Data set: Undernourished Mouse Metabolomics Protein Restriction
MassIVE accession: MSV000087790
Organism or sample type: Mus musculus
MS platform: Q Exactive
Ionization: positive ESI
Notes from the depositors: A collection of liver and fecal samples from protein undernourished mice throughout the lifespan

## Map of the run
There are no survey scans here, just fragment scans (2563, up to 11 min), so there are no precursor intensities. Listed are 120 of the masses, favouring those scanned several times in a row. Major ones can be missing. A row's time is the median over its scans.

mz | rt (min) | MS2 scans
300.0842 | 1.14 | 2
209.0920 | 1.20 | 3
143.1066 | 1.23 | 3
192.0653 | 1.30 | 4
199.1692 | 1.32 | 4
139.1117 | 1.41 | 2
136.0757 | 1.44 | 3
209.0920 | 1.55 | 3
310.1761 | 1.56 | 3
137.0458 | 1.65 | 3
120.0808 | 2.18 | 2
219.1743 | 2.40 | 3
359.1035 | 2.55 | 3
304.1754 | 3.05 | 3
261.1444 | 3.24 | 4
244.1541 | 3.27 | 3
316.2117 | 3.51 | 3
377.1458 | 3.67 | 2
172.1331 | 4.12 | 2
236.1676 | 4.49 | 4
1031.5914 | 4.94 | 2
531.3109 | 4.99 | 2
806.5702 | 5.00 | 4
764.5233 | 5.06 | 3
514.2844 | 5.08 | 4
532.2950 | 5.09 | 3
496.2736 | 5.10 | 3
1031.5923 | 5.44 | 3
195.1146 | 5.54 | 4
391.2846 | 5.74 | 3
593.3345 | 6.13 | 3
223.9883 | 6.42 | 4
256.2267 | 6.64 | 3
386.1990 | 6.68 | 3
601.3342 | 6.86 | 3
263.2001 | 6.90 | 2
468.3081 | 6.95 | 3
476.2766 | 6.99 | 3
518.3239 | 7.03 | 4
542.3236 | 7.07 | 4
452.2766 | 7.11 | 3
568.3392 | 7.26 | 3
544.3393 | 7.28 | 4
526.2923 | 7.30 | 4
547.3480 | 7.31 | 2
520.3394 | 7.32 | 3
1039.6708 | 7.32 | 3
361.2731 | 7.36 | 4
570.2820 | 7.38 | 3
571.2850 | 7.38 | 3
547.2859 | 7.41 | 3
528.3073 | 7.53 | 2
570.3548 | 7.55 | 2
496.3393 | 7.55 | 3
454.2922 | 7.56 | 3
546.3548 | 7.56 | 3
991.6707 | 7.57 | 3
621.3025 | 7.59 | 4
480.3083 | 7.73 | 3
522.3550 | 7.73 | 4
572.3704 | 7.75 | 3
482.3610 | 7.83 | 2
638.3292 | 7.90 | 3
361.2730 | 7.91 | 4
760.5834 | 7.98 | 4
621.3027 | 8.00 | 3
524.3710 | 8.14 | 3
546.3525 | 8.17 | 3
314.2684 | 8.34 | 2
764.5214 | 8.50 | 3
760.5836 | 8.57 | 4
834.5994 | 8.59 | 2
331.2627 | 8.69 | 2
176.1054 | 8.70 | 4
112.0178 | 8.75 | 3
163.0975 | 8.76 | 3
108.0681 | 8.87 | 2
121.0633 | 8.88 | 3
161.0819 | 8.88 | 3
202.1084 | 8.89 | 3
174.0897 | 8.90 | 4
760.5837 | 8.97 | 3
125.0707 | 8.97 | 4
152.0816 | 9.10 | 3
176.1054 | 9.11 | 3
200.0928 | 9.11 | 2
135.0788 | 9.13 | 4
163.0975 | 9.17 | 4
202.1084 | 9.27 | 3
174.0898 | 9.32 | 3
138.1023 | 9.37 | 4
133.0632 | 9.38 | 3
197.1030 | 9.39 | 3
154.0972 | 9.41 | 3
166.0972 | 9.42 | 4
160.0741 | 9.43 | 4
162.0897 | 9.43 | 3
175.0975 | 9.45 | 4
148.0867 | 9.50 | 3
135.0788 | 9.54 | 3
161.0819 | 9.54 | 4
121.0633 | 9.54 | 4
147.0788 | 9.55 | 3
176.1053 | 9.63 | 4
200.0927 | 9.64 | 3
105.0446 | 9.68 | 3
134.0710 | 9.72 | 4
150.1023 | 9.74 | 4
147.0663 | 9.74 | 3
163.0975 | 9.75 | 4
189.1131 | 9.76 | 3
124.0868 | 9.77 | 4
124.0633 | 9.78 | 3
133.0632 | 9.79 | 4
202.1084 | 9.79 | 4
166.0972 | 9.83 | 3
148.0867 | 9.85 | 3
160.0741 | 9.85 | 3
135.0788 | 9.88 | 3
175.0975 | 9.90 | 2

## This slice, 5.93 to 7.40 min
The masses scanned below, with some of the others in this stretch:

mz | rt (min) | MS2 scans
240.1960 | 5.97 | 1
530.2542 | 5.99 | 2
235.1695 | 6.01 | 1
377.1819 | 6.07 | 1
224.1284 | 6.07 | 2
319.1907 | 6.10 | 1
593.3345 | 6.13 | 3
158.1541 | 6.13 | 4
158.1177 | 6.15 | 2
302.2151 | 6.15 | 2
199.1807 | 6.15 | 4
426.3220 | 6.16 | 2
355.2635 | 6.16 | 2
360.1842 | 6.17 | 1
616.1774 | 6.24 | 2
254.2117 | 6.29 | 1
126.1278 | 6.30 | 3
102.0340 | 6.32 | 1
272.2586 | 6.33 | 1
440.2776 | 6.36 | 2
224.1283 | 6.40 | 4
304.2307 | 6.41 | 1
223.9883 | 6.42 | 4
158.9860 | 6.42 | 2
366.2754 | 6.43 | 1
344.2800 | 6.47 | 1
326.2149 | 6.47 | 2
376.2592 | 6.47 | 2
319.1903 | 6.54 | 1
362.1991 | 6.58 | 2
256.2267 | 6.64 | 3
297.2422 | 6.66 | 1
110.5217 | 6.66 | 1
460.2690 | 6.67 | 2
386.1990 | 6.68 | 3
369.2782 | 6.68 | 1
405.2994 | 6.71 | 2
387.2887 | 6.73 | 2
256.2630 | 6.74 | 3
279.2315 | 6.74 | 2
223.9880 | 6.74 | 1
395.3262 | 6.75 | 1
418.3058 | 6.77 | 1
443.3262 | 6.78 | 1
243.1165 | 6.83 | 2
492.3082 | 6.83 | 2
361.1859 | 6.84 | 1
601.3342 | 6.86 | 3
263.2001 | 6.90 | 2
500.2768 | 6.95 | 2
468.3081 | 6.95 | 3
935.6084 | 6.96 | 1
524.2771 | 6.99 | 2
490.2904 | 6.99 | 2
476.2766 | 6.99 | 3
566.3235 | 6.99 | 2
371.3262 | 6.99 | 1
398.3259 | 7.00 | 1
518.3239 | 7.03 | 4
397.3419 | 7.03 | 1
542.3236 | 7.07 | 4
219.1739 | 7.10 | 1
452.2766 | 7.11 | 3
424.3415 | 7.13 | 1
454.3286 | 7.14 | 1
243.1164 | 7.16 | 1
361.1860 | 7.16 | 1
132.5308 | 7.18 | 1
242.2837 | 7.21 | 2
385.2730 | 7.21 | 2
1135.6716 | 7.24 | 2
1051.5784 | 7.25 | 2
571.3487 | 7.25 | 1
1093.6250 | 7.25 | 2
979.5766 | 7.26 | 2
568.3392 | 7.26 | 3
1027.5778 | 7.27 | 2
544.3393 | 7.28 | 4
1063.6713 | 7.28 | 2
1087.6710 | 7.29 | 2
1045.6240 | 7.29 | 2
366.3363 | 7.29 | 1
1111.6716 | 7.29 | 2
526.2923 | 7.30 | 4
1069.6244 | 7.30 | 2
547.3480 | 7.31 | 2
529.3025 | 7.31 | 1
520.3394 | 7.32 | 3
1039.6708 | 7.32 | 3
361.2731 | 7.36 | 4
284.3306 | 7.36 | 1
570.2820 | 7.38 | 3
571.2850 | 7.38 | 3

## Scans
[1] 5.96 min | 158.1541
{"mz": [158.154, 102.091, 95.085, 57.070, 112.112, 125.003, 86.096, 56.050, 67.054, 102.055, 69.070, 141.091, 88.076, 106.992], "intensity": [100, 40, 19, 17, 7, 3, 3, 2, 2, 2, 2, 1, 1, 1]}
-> Ion formula C9H20NO+; adduct and structure open. May be an in-source fragment.
Peak formulas, by exact mass: 158.154 C9H20NO+ (precursor) | 112.112 C7H14N+ loss of C2H6O | 102.091 C5H12NO+ loss of C4H8 | 95.085 C7H11+ | 86.096 C5H12N+ loss of C4H8O | 69.070 C5H9+ loss of C4H11NO | 67.054 C5H7+ | 57.070 C4H9+ loss of C5H11NO | 56.050 C3H6N+ loss of C6H14O

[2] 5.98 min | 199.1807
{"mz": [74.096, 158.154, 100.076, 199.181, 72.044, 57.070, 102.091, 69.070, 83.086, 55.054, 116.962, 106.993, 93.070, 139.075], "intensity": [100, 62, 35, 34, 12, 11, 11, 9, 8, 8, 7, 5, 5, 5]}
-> Ion formula C11H23N2O+; adduct and structure open. Class: Organic carbonic acids and derivatives.
Peak formulas, by exact mass: 199.181 C11H23N2O+ (precursor) | 158.154 C9H20NO+ loss of C2H3N | 102.091 C5H12NO+ loss of C6H11N | 100.076 C5H10NO+ loss of C6H13N | 93.070 C7H9+ | 83.086 C6H11+ loss of C5H12N2O | 74.096 C4H12N+ loss of C7H11NO | 72.044 C3H6NO+ loss of C8H17N | 69.070 C5H9+ loss of C6H14N2O | 57.070 C4H9+ loss of C7H14N2O | 55.054 C4H7+ loss of C7H16N2O

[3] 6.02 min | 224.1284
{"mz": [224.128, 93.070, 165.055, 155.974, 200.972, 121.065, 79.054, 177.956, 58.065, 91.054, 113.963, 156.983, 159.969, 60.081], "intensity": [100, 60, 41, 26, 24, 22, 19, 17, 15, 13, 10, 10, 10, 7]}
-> Ion formula C12H18NO3+; adduct and structure open.
Peak formulas, by exact mass: 224.128 C12H18NO3+ (precursor) | 165.055 C9H9O3+ loss of C3H9N | 121.065 C8H9O+ loss of C4H9NO2 | 93.070 C7H9+ loss of C5H9NO3 | 91.054 C7H7+ loss of C5H11NO3 | 79.054 C6H7+ loss of C6H11NO3 | 60.081 C3H10N+ loss of C9H8O3 | 58.065 C3H8N+ loss of C9H10O3

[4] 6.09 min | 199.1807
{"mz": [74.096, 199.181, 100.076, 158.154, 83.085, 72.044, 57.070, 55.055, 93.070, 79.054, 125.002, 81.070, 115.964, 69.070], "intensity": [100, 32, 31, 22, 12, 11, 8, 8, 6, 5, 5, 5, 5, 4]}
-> Likely formula C11H22N2O ([M+H]+, ion C11H23N2O+). Class: Organic carbonic acids and derivatives.
Ranked candidates for C11H22N2O [M+H]+: 3-cyclohexyl-1,1-diethylurea, CCN(CC)C(=O)NC1CCCCC1: 0.20 | not listed: 0.80
Peak formulas, by exact mass: 199.181 C11H23N2O+ (precursor) | 158.154 C9H20NO+ loss of C2H3N | 100.076 C5H10NO+ loss of C6H13N | 93.070 C7H9+ | 83.085 C6H11+ loss of C5H12N2O | 81.070 C6H9+ loss of C5H14N2O | 79.054 C6H7+ | 74.096 C4H12N+ loss of C7H11NO | 72.044 C3H6NO+ loss of C8H17N | 69.070 C5H9+ loss of C6H14N2O | 57.070 C4H9+ loss of C7H14N2O | 55.055 C4H7+ loss of C7H16N2O

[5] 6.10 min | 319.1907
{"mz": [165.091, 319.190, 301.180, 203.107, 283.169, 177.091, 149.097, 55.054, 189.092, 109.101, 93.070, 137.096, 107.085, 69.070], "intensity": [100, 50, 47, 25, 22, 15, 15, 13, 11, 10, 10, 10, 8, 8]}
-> Likely formula C19H26O4 ([M+H]+, ion C19H27O4+).
Ranked candidates for C19H26O4 [M+H]+: Cc1c(C)c2c(c(C)c1O)C=CC(C)(CCCC(C)C(=O)O)O2 (in silico): 0.11 | not listed: 0.89
Peak formulas, by exact mass: 319.190 C19H27O4+ (precursor) | 283.169 C19H23O2+ loss of 2 H2O | 203.107 C13H15O2+ loss of C6H12O2 | 177.091 C11H13O2+ loss of C8H14O2 | 165.091 C10H13O2+ loss of C9H14O2 | 149.097 C10H13O+ loss of C9H14O3 | 137.096 C9H13O+ loss of C10H14O3 | 109.101 C8H13+ | 107.085 C8H11+ | 93.070 C7H9+ | 69.070 C5H9+ | 55.054 C4H7+

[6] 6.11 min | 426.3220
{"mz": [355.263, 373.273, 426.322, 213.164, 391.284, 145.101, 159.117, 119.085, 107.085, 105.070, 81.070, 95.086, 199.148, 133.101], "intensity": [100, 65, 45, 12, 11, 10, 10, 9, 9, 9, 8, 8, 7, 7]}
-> Neutral formula C24H40O5 ([M+NH4]+); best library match cholic acid, SMILES CC(CCC(=O)O)C1CCC2C3C(O)CC4CC(O)CCC4(C)C3CC(O)C12C. (Lipids and lipid-like molecules / Steroids and steroid derivatives).
Peak formulas, by exact mass: 426.322 C24H44NO5+ (precursor) | 373.273 C24H37O3+ loss of 2 H2O + NH3 | 355.263 C24H35O2+ | 213.164 C16H21+ | 199.148 C15H19+ | 159.117 C12H15+ | 145.101 C11H13+ | 133.101 C10H13+ | 119.085 C9H11+ | 107.085 C8H11+ | 105.070 C8H9+ | 95.086 C7H11+ | 81.070 C6H9+

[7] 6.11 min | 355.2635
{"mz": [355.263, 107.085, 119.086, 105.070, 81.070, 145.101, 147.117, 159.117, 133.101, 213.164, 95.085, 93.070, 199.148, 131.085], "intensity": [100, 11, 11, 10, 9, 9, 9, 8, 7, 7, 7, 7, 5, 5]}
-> Ion formula C24H35O2+; adduct and structure open. Class: Steroids and steroid derivatives.
Peak formulas, by exact mass: 355.263 C24H35O2+ (precursor) | 199.148 C15H19+ loss of C9H16O2 | 159.117 C12H15+ loss of C12H20O2 | 147.117 C11H15+ | 145.101 C11H13+ | 133.101 C10H13+ | 131.085 C10H11+ | 119.086 C9H11+ | 107.085 C8H11+ | 105.070 C8H9+ | 95.085 C7H11+ | 93.070 C7H9+ | 81.070 C6H9+

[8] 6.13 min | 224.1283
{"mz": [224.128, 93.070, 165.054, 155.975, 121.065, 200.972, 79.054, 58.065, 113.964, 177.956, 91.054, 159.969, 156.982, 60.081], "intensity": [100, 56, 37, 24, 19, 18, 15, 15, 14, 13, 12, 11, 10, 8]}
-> Ion formula C12H18NO3+; adduct and structure open.
Peak formulas, by exact mass: 224.128 C12H18NO3+ (precursor) | 165.054 C9H9O3+ loss of C3H9N | 121.065 C8H9O+ loss of C4H9NO2 | 93.070 C7H9+ loss of C5H9NO3 | 91.054 C7H7+ loss of C5H11NO3 | 79.054 C6H7+ loss of C6H11NO3 | 60.081 C3H10N+ loss of C9H8O3 | 58.065 C3H8N+ loss of C9H10O3

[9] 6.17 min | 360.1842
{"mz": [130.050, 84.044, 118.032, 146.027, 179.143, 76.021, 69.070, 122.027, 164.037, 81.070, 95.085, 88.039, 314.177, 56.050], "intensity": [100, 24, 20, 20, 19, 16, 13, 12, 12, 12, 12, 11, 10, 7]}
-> Likely formula C17H29NO5S ([M+H]+, ion C17H30NO5S+). Class: Carboxylic acids and derivatives.
Ranked candidates for C17H29NO5S [M+H]+: CCCCCCCC=CC(CC(=O)O)SCC(NC(C)=O)C(=O)O (in silico): 0.10 | CCCCCCCCC1OC(=O)CC1SCC(NC(C)=O)C(=O)O (in silico): 0.03 | not listed: 0.87
Peak formulas, by exact mass: 314.177 C16H28NO3S+ loss of CH2O2 | 179.143 C12H19O+ loss of C5H11NO4S | 164.037 C5H10NO3S+ loss of C12H20O2 | 146.027 C5H8NO2S+ | 130.050 C5H8NO3+ | 122.027 C3H8NO2S+ | 118.032 C4H8NOS+ | 95.085 C7H11+ | 88.039 C3H6NO2+ | 84.044 C4H6NO+ | 81.070 C6H9+ | 76.021 C2H6NS+ | 69.070 C5H9+ | 56.050 C3H6N+

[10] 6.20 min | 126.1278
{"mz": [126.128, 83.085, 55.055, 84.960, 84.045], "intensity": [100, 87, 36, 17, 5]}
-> Ion formula C8H16N+; adduct and structure open. Class: Organonitrogen compounds.
Peak formulas, by exact mass: 126.128 C8H16N+ (precursor) | 83.085 C6H11+ loss of C2H5N | 55.055 C4H7+ loss of C4H9N

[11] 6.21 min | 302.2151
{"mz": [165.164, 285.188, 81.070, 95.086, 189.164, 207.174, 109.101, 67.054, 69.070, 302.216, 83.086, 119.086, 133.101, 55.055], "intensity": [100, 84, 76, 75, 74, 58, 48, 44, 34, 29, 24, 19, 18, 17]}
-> Tentative composition C16H32NO2S+.
Peak formulas, by exact mass: 302.216 C16H32NO2S+ (precursor) | 285.188 C16H29O2S+ loss of NH3 | 207.174 C14H23O+ | 189.164 C14H21+ | 165.164 C12H21+ loss of C4H11NO2S | 133.101 C10H13+ | 119.086 C9H11+ | 109.101 C8H13+ loss of C8H19NO2S | 95.086 C7H11+ | 83.086 C6H11+ | 81.070 C6H9+ | 69.070 C5H9+ | 67.054 C5H7+ | 55.055 C4H7+

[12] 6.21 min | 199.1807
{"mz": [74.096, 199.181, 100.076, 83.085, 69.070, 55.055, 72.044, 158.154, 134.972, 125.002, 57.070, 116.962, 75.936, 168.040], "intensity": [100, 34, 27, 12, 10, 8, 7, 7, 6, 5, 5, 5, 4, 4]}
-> Likely formula C11H22N2O ([M+H]+, ion C11H23N2O+). Class: Organic carbonic acids and derivatives.
Ranked candidates for C11H22N2O [M+H]+: 3-cyclohexyl-1,1-diethylurea, CCN(CC)C(=O)NC1CCCCC1: 0.20 | not listed: 0.80
Peak formulas, by exact mass: 199.181 C11H23N2O+ (precursor) | 158.154 C9H20NO+ loss of C2H3N | 100.076 C5H10NO+ loss of C6H13N | 83.085 C6H11+ loss of C5H12N2O | 74.096 C4H12N+ loss of C7H11NO | 72.044 C3H6NO+ loss of C8H17N | 69.070 C5H9+ loss of C6H14N2O | 57.070 C4H9+ loss of C7H14N2O | 55.055 C4H7+ loss of C7H16N2O

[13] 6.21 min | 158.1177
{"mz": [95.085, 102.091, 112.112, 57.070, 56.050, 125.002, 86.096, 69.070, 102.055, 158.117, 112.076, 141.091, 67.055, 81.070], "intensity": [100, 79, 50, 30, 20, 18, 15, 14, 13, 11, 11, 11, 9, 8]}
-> Ion formula C8H16NO2+; adduct and structure open.
Ranked candidates for C8H15NO2 [M+H]+: 2-aminooct-4-enoic acid, CCCC=CCC(N)C(=O)O: 0.12 | 2-amino-6-methylhept-5-enoic acid, CC(C)=CCCC(N)C(=O)O: 0.03 | not listed: 0.85
Peak formulas, by exact mass: 158.117 C8H16NO2+ (precursor) | 141.091 C8H13O2+ loss of NH3 | 112.112 C7H14N+ loss of CH2O2 | 112.076 C6H10NO+ loss of C2H6O | 102.091 C5H12NO+ loss of C3H4O | 102.055 C4H8NO2+ loss of C4H8 | 95.085 C7H11+ loss of CH5NO2 | 86.096 C5H12N+ loss of C3H4O2 | 81.070 C6H9+ loss of C2H7NO2 | 69.070 C5H9+ loss of C3H7NO2 | 67.055 C5H7+ loss of C3H9NO2 | 57.070 C4H9+ loss of C4H7NO2 | 56.050 C3H6N+ loss of C5H10O2

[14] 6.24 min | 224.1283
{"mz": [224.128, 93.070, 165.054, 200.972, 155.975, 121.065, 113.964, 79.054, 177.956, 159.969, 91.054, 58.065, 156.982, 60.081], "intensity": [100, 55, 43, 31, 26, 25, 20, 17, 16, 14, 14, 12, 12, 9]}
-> Ion formula C12H18NO3+; adduct and structure open.
Peak formulas, by exact mass: 224.128 C12H18NO3+ (precursor) | 165.054 C9H9O3+ loss of C3H9N | 121.065 C8H9O+ loss of C4H9NO2 | 93.070 C7H9+ loss of C5H9NO3 | 91.054 C7H7+ loss of C5H11NO3 | 79.054 C6H7+ loss of C6H11NO3 | 60.081 C3H10N+ loss of C9H8O3 | 58.065 C3H8N+ loss of C9H10O3

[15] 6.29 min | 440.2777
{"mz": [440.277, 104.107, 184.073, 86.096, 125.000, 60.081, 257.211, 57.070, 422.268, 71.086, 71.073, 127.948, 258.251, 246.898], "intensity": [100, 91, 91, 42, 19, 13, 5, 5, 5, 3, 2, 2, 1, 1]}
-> lysophosphatidylcholine; LPC 12:0; C20H42NO7P; [M+H]+.
Peak formulas, by exact mass: 440.277 C20H43NO7P+ (precursor) | 257.211 C15H29O3+ loss of C5H14NO4P | 184.073 C5H15NO4P+ | 125.000 C2H6O4P+ | 104.107 C5H14NO+ | 86.096 C5H12N+ | 60.081 C3H10N+ | 57.070 C4H9+

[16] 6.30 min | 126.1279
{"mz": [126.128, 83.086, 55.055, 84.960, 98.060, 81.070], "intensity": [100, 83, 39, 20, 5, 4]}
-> Ion formula C8H16N+; adduct and structure open. Class: Organonitrogen compounds.
Peak formulas, by exact mass: 126.128 C8H16N+ (precursor) | 83.086 C6H11+ loss of C2H5N | 81.070 C6H9+ loss of C2H7N | 55.055 C4H7+ loss of C4H9N

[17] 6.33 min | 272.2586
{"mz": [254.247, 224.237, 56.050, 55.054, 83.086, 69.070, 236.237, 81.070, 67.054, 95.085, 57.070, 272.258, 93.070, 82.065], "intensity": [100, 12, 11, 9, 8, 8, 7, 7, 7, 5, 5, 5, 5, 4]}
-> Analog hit: SPB 17:1;O2 | [M+H]+ | delta -14.0157 | -CH2. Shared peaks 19, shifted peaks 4. Ion C16H34NO2+, neutral C16H33NO2. Reads as one CH2 fewer (demethylated form or lower homolog). The formula is firmer than the structure.
Peak formulas, by exact mass: 272.258 C16H34NO2+ (precursor) | 254.247 C16H32NO+ loss of H2O | 236.237 C16H30N+ loss of 2 H2O | 224.237 C15H30N+ loss of CH4O2 | 95.085 C7H11+ | 93.070 C7H9+ | 83.086 C6H11+ loss of C10H23NO2 | 82.065 C5H8N+ | 81.070 C6H9+ | 69.070 C5H9+ | 67.054 C5H7+ | 57.070 C4H9+ | 56.050 C3H6N+ | 55.054 C4H7+

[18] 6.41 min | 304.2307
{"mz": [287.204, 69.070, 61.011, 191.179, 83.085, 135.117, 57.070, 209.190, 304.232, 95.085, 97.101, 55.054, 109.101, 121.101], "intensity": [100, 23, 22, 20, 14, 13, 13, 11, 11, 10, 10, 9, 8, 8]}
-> Ion formula C16H34NO2S+; adduct and structure open.
Peak formulas, by exact mass: 304.232 C16H34NO2S+ (precursor) | 287.204 C16H31O2S+ loss of NH3 | 209.190 C14H25O+ | 191.179 C14H23+ | 135.117 C10H15+ | 121.101 C9H13+ | 109.101 C8H13+ | 97.101 C7H13+ | 95.085 C7H11+ | 83.085 C6H11+ | 69.070 C5H9+ | 61.011 C2H5S+ | 57.070 C4H9+ | 55.054 C4H7+

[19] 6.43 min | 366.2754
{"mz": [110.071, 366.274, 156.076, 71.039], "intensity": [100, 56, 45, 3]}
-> [M+H]+ of C20H35N3O3; probably C14:0 N-Acyl Histidine, CCCCCCCCCCCCCC(=O)NC(Cc1cnc[nH]1)C(=O)O or a near isomer. Class: Carboxylic acids and derivatives.
Ranked candidates for C20H35N3O3 [M+H]+: C14:0 N-Acyl Histidine, CCCCCCCCCCCCCC(=O)NC(Cc1cnc[nH]1)C(=O)O: 0.19 | not listed: 0.81
Peak formulas, by exact mass: 366.274 C20H36N3O3+ (precursor) | 156.076 C6H10N3O2+ | 110.071 C5H8N3+

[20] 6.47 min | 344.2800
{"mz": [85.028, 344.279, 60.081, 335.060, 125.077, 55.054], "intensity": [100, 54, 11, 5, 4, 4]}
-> Ion formula C19H38NO4+; adduct and structure open. Class: Fatty Acyls.
Peak formulas, by exact mass: 344.279 C19H38NO4+ (precursor) | 85.028 C4H5O2+ | 60.081 C3H10N+

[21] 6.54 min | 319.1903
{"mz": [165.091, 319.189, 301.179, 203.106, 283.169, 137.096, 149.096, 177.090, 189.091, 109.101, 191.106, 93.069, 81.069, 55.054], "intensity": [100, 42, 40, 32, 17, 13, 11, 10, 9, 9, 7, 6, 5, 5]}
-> Ion formula C19H27O4+; adduct and structure open.
Peak formulas, by exact mass: 319.189 C19H27O4+ (precursor) | 301.179 C19H25O3+ loss of H2O | 283.169 C19H23O2+ loss of 2 H2O | 203.106 C13H15O2+ loss of C6H12O2 | 191.106 C12H15O2+ loss of C7H12O2 | 189.091 C12H13O2+ loss of C7H14O2 | 177.090 C11H13O2+ loss of C8H14O2 | 165.091 C10H13O2+ loss of C9H14O2 | 149.096 C10H13O+ loss of C9H14O3 | 137.096 C9H13O+ loss of C10H14O3 | 109.101 C8H13+ | 93.069 C7H9+ | 81.069 C6H9+ | 55.054 C4H7+

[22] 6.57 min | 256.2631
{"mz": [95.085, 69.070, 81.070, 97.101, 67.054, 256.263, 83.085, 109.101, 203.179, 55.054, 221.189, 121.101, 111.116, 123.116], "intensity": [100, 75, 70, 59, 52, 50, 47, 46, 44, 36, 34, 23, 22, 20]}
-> Ion formula C16H34NO+; adduct and structure open.
Peak formulas, by exact mass: 256.263 C16H34NO+ (precursor) | 123.116 C9H15+ | 121.101 C9H13+ | 111.116 C8H15+ loss of C8H19NO | 109.101 C8H13+ | 97.101 C7H13+ loss of C9H21NO | 95.085 C7H11+ | 83.085 C6H11+ loss of C10H23NO | 81.070 C6H9+ | 69.070 C5H9+ loss of C11H25NO | 67.054 C5H7+ | 55.054 C4H7+

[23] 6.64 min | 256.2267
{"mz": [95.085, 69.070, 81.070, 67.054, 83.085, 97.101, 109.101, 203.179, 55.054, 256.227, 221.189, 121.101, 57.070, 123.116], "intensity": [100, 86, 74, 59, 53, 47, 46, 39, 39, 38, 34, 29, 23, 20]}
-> Ion formula C15H30NO2+; adduct and structure open.
Peak formulas, by exact mass: 256.227 C15H30NO2+ (precursor) | 221.189 C15H25O+ loss of H2O + NH3 | 203.179 C15H23+ loss of 2 H2O + NH3 | 123.116 C9H15+ loss of C6H15NO2 | 121.101 C9H13+ | 109.101 C8H13+ loss of C7H17NO2 | 97.101 C7H13+ loss of C8H17NO2 | 95.085 C7H11+ loss of C8H19NO2 | 83.085 C6H11+ loss of C9H19NO2 | 81.070 C6H9+ loss of C9H21NO2 | 69.070 C5H9+ loss of C10H21NO2 | 67.054 C5H7+ loss of C10H23NO2 | 57.070 C4H9+ loss of C11H21NO2 | 55.054 C4H7+

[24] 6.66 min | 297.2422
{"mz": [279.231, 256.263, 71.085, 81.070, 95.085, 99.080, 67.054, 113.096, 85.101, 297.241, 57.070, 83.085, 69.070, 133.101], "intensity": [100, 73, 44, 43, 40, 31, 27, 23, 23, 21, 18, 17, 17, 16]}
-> Ion formula C18H33O3+; adduct and structure open.
Peak formulas, by exact mass: 297.241 C18H33O3+ (precursor) | 279.231 C18H31O2+ loss of H2O | 133.101 C10H13+ | 113.096 C7H13O+ loss of C11H20O2 | 99.080 C6H11O+ loss of C12H22O2 | 95.085 C7H11+ | 85.101 C6H13+ | 83.085 C6H11+ | 81.070 C6H9+ | 71.085 C5H11+ | 69.070 C5H9+ | 67.054 C5H7+ | 57.070 C4H9+

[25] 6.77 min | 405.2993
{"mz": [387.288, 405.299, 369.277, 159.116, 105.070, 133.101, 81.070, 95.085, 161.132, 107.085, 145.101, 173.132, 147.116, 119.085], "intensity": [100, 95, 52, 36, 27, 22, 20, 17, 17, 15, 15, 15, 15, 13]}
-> [M+H]+ of C25H40O4: COC(=O)CCC(C)C1CCC2C3CC(=O)C4CC(O)CCC4(C)C3CCC12C, or an isomer much like it. Class: Steroids and steroid derivatives.
Ranked candidates for C25H40O4 [M+H]+: COC(=O)CCC(C)C1CCC2C3CC(=O)C4CC(O)CCC4(C)C3CCC12C: 0.18 | COC(=O)CCC(C)C1CCC2C3C(=O)CC4CC(O)CCC4(C)C3CCC12C: 0.11 | COC(=O)CCC(C)C1CCC2C3CCC4CC(O)CCC4(C)C34OC4CC12C: 0.06 | COC(=O)CCC(C)C1CCC2C3CCC4COC(=O)CCC4(C)C3CCC12C: 0.03 | COC(=O)CCC(C)C1CCC2C3CCC4CC(=O)CCC4(C)C3CC(O)C12C: 0.03 | not listed: 0.59
Peak formulas, by exact mass: 405.299 C25H41O4+ (precursor) | 387.288 C25H39O3+ loss of H2O | 369.277 C25H37O2+ loss of 2 H2O | 173.132 C13H17+ | 161.132 C12H17+ | 159.116 C12H15+ | 147.116 C11H15+ | 145.101 C11H13+ | 133.101 C10H13+ | 119.085 C9H11+ | 107.085 C8H11+ | 105.070 C8H9+ | 95.085 C7H11+ | 81.070 C6H9+

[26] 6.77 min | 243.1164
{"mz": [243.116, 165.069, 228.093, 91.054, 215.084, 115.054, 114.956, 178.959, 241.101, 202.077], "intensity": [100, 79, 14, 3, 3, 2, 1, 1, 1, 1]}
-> Ion formula C19H15+; adduct and structure open.
Peak formulas, by exact mass: 243.116 C19H15+ (precursor) | 228.093 C18H12+• | 215.084 C17H11+ loss of C2H4 | 165.069 C13H9+ loss of C6H6 | 91.054 C7H7+ loss of C12H8

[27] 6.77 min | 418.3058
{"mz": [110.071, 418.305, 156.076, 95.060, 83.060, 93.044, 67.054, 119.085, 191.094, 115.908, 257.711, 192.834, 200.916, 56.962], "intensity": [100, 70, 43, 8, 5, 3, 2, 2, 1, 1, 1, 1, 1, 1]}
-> Likely formula C24H39N3O3 ([M+H]+, ion C24H40N3O3+). Class: Carboxylic acids and derivatives.
Peak formulas, by exact mass: 418.305 C24H40N3O3+ (precursor) | 156.076 C6H10N3O2+ | 110.071 C5H8N3+ | 95.060 C5H7N2+ | 83.060 C4H7N2+

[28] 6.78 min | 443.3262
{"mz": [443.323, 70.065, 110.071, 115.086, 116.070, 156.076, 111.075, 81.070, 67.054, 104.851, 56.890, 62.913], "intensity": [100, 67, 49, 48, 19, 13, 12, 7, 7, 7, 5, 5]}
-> By mass alone: 156.076 C6H10N3O2+, 116.070 C5H10NO2+, 115.086 C5H11N2O+, 110.071 C5H8N3+, 81.070 C6H9+, 70.065 C4H8N+, 67.054 C5H7+. Commonly read as 110.071 (histidine immonium), 70.065 (proline immonium), though other structures fit.

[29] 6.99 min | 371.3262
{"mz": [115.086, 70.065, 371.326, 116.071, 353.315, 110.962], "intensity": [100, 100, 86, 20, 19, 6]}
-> Ion formula C21H43N2O3+; adduct and structure open. Class: Carboxylic acids and derivatives.
Peak formulas, by exact mass: 371.326 C21H43N2O3+ (precursor) | 353.315 C21H41N2O2+ loss of H2O | 116.071 C5H10NO2+ | 115.086 C5H11N2O+ | 70.065 C4H8N+

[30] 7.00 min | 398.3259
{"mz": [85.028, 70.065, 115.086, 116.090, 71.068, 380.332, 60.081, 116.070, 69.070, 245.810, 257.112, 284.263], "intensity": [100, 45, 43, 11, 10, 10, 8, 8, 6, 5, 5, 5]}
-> By mass alone: 116.070 C5H10NO2+, 115.086 C5H11N2O+, 85.028 C4H5O2+, 70.065 C4H8N+, 69.070 C5H9+, 60.081 C3H10N+. Commonly read as 85.028 (the acylcarnitine marker), 70.065 (proline immonium), though other structures fit.

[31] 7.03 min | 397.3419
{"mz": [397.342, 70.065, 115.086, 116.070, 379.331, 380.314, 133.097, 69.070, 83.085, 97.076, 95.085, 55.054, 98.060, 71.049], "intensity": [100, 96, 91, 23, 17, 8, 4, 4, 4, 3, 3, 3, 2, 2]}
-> Likely formula C23H44N2O3 ([M+H]+, ion C23H45N2O3+). Class: Carboxylic acids and derivatives.
Peak formulas, by exact mass: 397.342 C23H45N2O3+ (precursor) | 380.314 C23H42NO3+ loss of NH3 | 379.331 C23H43N2O2+ loss of H2O | 133.097 C5H13N2O2+ | 116.070 C5H10NO2+ | 115.086 C5H11N2O+ | 70.065 C4H8N+

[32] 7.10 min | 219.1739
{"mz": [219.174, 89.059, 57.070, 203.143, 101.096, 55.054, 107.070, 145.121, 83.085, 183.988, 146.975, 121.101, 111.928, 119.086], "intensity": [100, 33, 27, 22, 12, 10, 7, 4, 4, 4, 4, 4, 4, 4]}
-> Tentative composition C15H23O+.
Peak formulas, by exact mass: 219.174 C15H23O+ (precursor) | 203.143 C14H19O+ loss of CH4 | 121.101 C9H13+ loss of C6H10O | 119.086 C9H11+ loss of C6H12O | 101.096 C6H13O+ loss of C9H10 | 83.085 C6H11+ loss of C9H12O | 57.070 C4H9+ loss of C11H14O | 55.054 C4H7+ loss of C11H16O

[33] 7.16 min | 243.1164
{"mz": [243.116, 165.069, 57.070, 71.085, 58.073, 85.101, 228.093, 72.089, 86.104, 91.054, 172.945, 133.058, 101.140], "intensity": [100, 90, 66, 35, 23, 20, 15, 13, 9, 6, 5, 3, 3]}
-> Ion formula C19H15+; adduct and structure open.

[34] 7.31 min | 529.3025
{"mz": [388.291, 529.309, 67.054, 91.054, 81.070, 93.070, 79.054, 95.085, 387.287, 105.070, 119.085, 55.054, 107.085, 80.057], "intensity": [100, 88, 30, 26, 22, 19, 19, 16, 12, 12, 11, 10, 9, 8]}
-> By mass alone: 119.085 C9H11+, 107.085 C8H11+, 105.070 C8H9+, 95.085 C7H11+, 93.070 C7H9+, 91.054 C7H7+, 81.070 C6H9+, 79.054 C6H7+, 67.054 C5H7+, 55.054 C4H7+. Commonly read as 91.054 (benzyl or tropylium), though other structures fit.

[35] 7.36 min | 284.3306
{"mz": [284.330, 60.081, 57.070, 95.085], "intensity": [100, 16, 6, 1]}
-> Ion formula C19H42N+; adduct and structure open. Class: Organonitrogen compounds.
Peak formulas, by exact mass: 284.330 C19H42N+ (precursor) | 60.081 C3H10N+ | 57.070 C4H9+

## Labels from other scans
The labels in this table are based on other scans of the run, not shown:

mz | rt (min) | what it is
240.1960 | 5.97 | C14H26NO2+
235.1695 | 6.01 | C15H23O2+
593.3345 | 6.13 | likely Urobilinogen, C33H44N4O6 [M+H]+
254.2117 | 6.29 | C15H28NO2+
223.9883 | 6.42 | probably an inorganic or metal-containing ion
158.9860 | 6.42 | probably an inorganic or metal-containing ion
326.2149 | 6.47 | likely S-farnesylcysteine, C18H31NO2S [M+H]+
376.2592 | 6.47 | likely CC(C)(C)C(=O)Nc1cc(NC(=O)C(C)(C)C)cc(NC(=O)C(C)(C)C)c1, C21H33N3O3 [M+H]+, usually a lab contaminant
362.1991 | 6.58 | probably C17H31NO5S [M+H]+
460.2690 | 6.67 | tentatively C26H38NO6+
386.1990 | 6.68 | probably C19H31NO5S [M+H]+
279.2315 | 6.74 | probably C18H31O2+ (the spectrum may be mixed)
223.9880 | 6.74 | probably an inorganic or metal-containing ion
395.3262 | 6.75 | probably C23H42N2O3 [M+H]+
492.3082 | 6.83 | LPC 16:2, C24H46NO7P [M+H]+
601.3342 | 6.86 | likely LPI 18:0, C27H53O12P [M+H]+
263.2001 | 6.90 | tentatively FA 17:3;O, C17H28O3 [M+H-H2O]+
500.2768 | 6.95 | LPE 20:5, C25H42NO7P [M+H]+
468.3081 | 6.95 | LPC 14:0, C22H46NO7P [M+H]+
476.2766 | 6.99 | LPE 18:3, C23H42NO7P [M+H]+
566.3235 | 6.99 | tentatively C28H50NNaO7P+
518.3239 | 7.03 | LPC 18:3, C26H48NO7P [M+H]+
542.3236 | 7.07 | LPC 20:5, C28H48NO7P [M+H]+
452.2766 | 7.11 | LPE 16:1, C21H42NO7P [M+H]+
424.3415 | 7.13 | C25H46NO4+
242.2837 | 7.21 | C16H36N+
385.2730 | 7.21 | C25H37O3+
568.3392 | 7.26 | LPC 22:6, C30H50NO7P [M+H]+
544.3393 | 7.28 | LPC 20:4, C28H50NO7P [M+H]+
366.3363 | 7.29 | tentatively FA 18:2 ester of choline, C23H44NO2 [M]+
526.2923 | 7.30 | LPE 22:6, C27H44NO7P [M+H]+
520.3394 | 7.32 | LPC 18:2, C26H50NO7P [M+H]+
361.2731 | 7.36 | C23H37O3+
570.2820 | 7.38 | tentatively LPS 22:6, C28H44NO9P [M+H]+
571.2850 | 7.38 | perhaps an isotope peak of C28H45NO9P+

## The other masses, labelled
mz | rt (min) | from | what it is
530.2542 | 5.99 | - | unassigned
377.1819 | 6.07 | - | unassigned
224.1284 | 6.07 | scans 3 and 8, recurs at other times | C12H18NO3+ (perhaps background, or a peak's tail)
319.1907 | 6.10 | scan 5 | probably C19H26O4 [M+H]+
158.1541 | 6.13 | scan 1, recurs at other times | C9H20NO+ (perhaps background, or a peak's tail)
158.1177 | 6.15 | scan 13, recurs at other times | C8H16NO2+ (perhaps background, or a peak's tail)
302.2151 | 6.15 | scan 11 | tentatively C16H32NO2S+
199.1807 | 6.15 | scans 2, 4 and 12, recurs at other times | probably C11H22N2O [M+H]+ (perhaps background, or a peak's tail)
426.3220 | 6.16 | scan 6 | putatively cholic acid, C24H40O5 [M+NH4]+
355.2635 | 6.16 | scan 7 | C24H35O2+
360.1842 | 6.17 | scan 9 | probably C17H29NO5S [M+H]+
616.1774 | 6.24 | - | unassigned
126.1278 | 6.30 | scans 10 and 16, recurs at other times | C8H16N+ (perhaps background, or a peak's tail)
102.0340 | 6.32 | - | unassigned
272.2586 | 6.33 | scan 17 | probably C16H33NO2 [M+H]+
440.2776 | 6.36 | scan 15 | LPC 12:0, C20H42NO7P [M+H]+
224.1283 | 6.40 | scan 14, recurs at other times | C12H18NO3+ (perhaps background, or a peak's tail)
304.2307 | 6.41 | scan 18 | C16H34NO2S+
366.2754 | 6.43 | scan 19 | likely C14:0 N-Acyl Histidine or an isomer, C20H35N3O3 [M+H]+
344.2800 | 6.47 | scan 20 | C19H38NO4+
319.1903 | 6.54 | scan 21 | C19H27O4+
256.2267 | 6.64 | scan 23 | C15H30NO2+
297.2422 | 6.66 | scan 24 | C18H33O3+
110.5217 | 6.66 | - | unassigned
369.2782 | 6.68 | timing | probably [M+H-2H2O]+ of the molecule that gives 405.2994 (C25H40O4)
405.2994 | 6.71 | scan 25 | COC(=O)CCC(C)C1CCC2C3CC(=O)C4CC(O)CCC4(C)C3CCC12C or an isomer, C25H40O4 [M+H]+
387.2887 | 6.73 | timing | probably [M+H-H2O]+ of the molecule that gives 405.2994 (C25H40O4)
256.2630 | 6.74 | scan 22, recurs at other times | C16H34NO+ (perhaps background, or a peak's tail)
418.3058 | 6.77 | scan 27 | probably C24H39N3O3 [M+H]+
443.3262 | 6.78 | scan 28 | unassigned
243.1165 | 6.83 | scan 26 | C19H15+
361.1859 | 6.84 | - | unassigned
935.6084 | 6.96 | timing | probably [2M+H]+ of the molecule that gives 468.3081 (LPC 14:0)
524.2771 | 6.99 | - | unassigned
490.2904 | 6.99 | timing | probably [M+Na]+ of the molecule that gives 468.3081 (LPC 14:0)
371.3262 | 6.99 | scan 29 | C21H43N2O3+
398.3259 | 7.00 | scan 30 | unassigned
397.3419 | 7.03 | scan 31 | probably C23H44N2O3 [M+H]+
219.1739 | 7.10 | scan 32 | tentatively C15H23O+
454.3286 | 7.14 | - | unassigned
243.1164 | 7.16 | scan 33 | probably C19H15+
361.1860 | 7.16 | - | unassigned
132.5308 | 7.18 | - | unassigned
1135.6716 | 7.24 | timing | probably [2M+H]+ of the molecule that gives 568.3392 (LPC 22:6)
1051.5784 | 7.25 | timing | probably [2M+H]+ of the molecule that gives 526.2923 (LPE 22:6)
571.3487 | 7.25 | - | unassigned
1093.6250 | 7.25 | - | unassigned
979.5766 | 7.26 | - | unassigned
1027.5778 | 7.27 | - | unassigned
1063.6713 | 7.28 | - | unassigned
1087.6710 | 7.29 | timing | probably [2M+H]+ of the molecule that gives 544.3393 (LPC 20:4)
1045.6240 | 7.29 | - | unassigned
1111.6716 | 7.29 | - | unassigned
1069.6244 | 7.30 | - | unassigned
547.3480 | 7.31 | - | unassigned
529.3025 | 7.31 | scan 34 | unassigned
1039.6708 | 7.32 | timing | probably [2M+H]+ of the molecule that gives 520.3394 (LPC 18:2)
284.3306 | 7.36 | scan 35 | C19H42N+

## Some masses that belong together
- At 6.71 min, 3 masses probably come from one molecule, COC(=O)CCC(C)C1CCC2C3CC(=O)C4CC(O)CCC4(C)C3CCC12C or an isomer (C25H40O4): 405.2994 [M+H]+, 387.2887 [M+H-H2O]+ and 369.2782 [M+H-2H2O]+.
- At 6.95 min, 3 masses probably come from one molecule, LPC 14:0 (C22H46NO7P): 468.3081 [M+H]+, 490.2904 [M+Na]+ and 935.6084 [2M+H]+.
- At 7.26 min, 2 masses probably come from one molecule, LPC 22:6 (C30H50NO7P): 568.3392 [M+H]+ and 1135.6716 [2M+H]+.
- At 7.28 min, 2 masses probably come from one molecule, LPC 20:4 (C28H50NO7P): 544.3393 [M+H]+ and 1087.6710 [2M+H]+.
- At 7.30 min, 2 masses probably come from one molecule, LPE 22:6 (C27H44NO7P): 526.2923 [M+H]+ and 1051.5784 [2M+H]+.
- At 7.32 min, 2 masses probably come from one molecule, LPC 18:2 (C26H50NO7P): 520.3394 [M+H]+ and 1039.6708 [2M+H]+.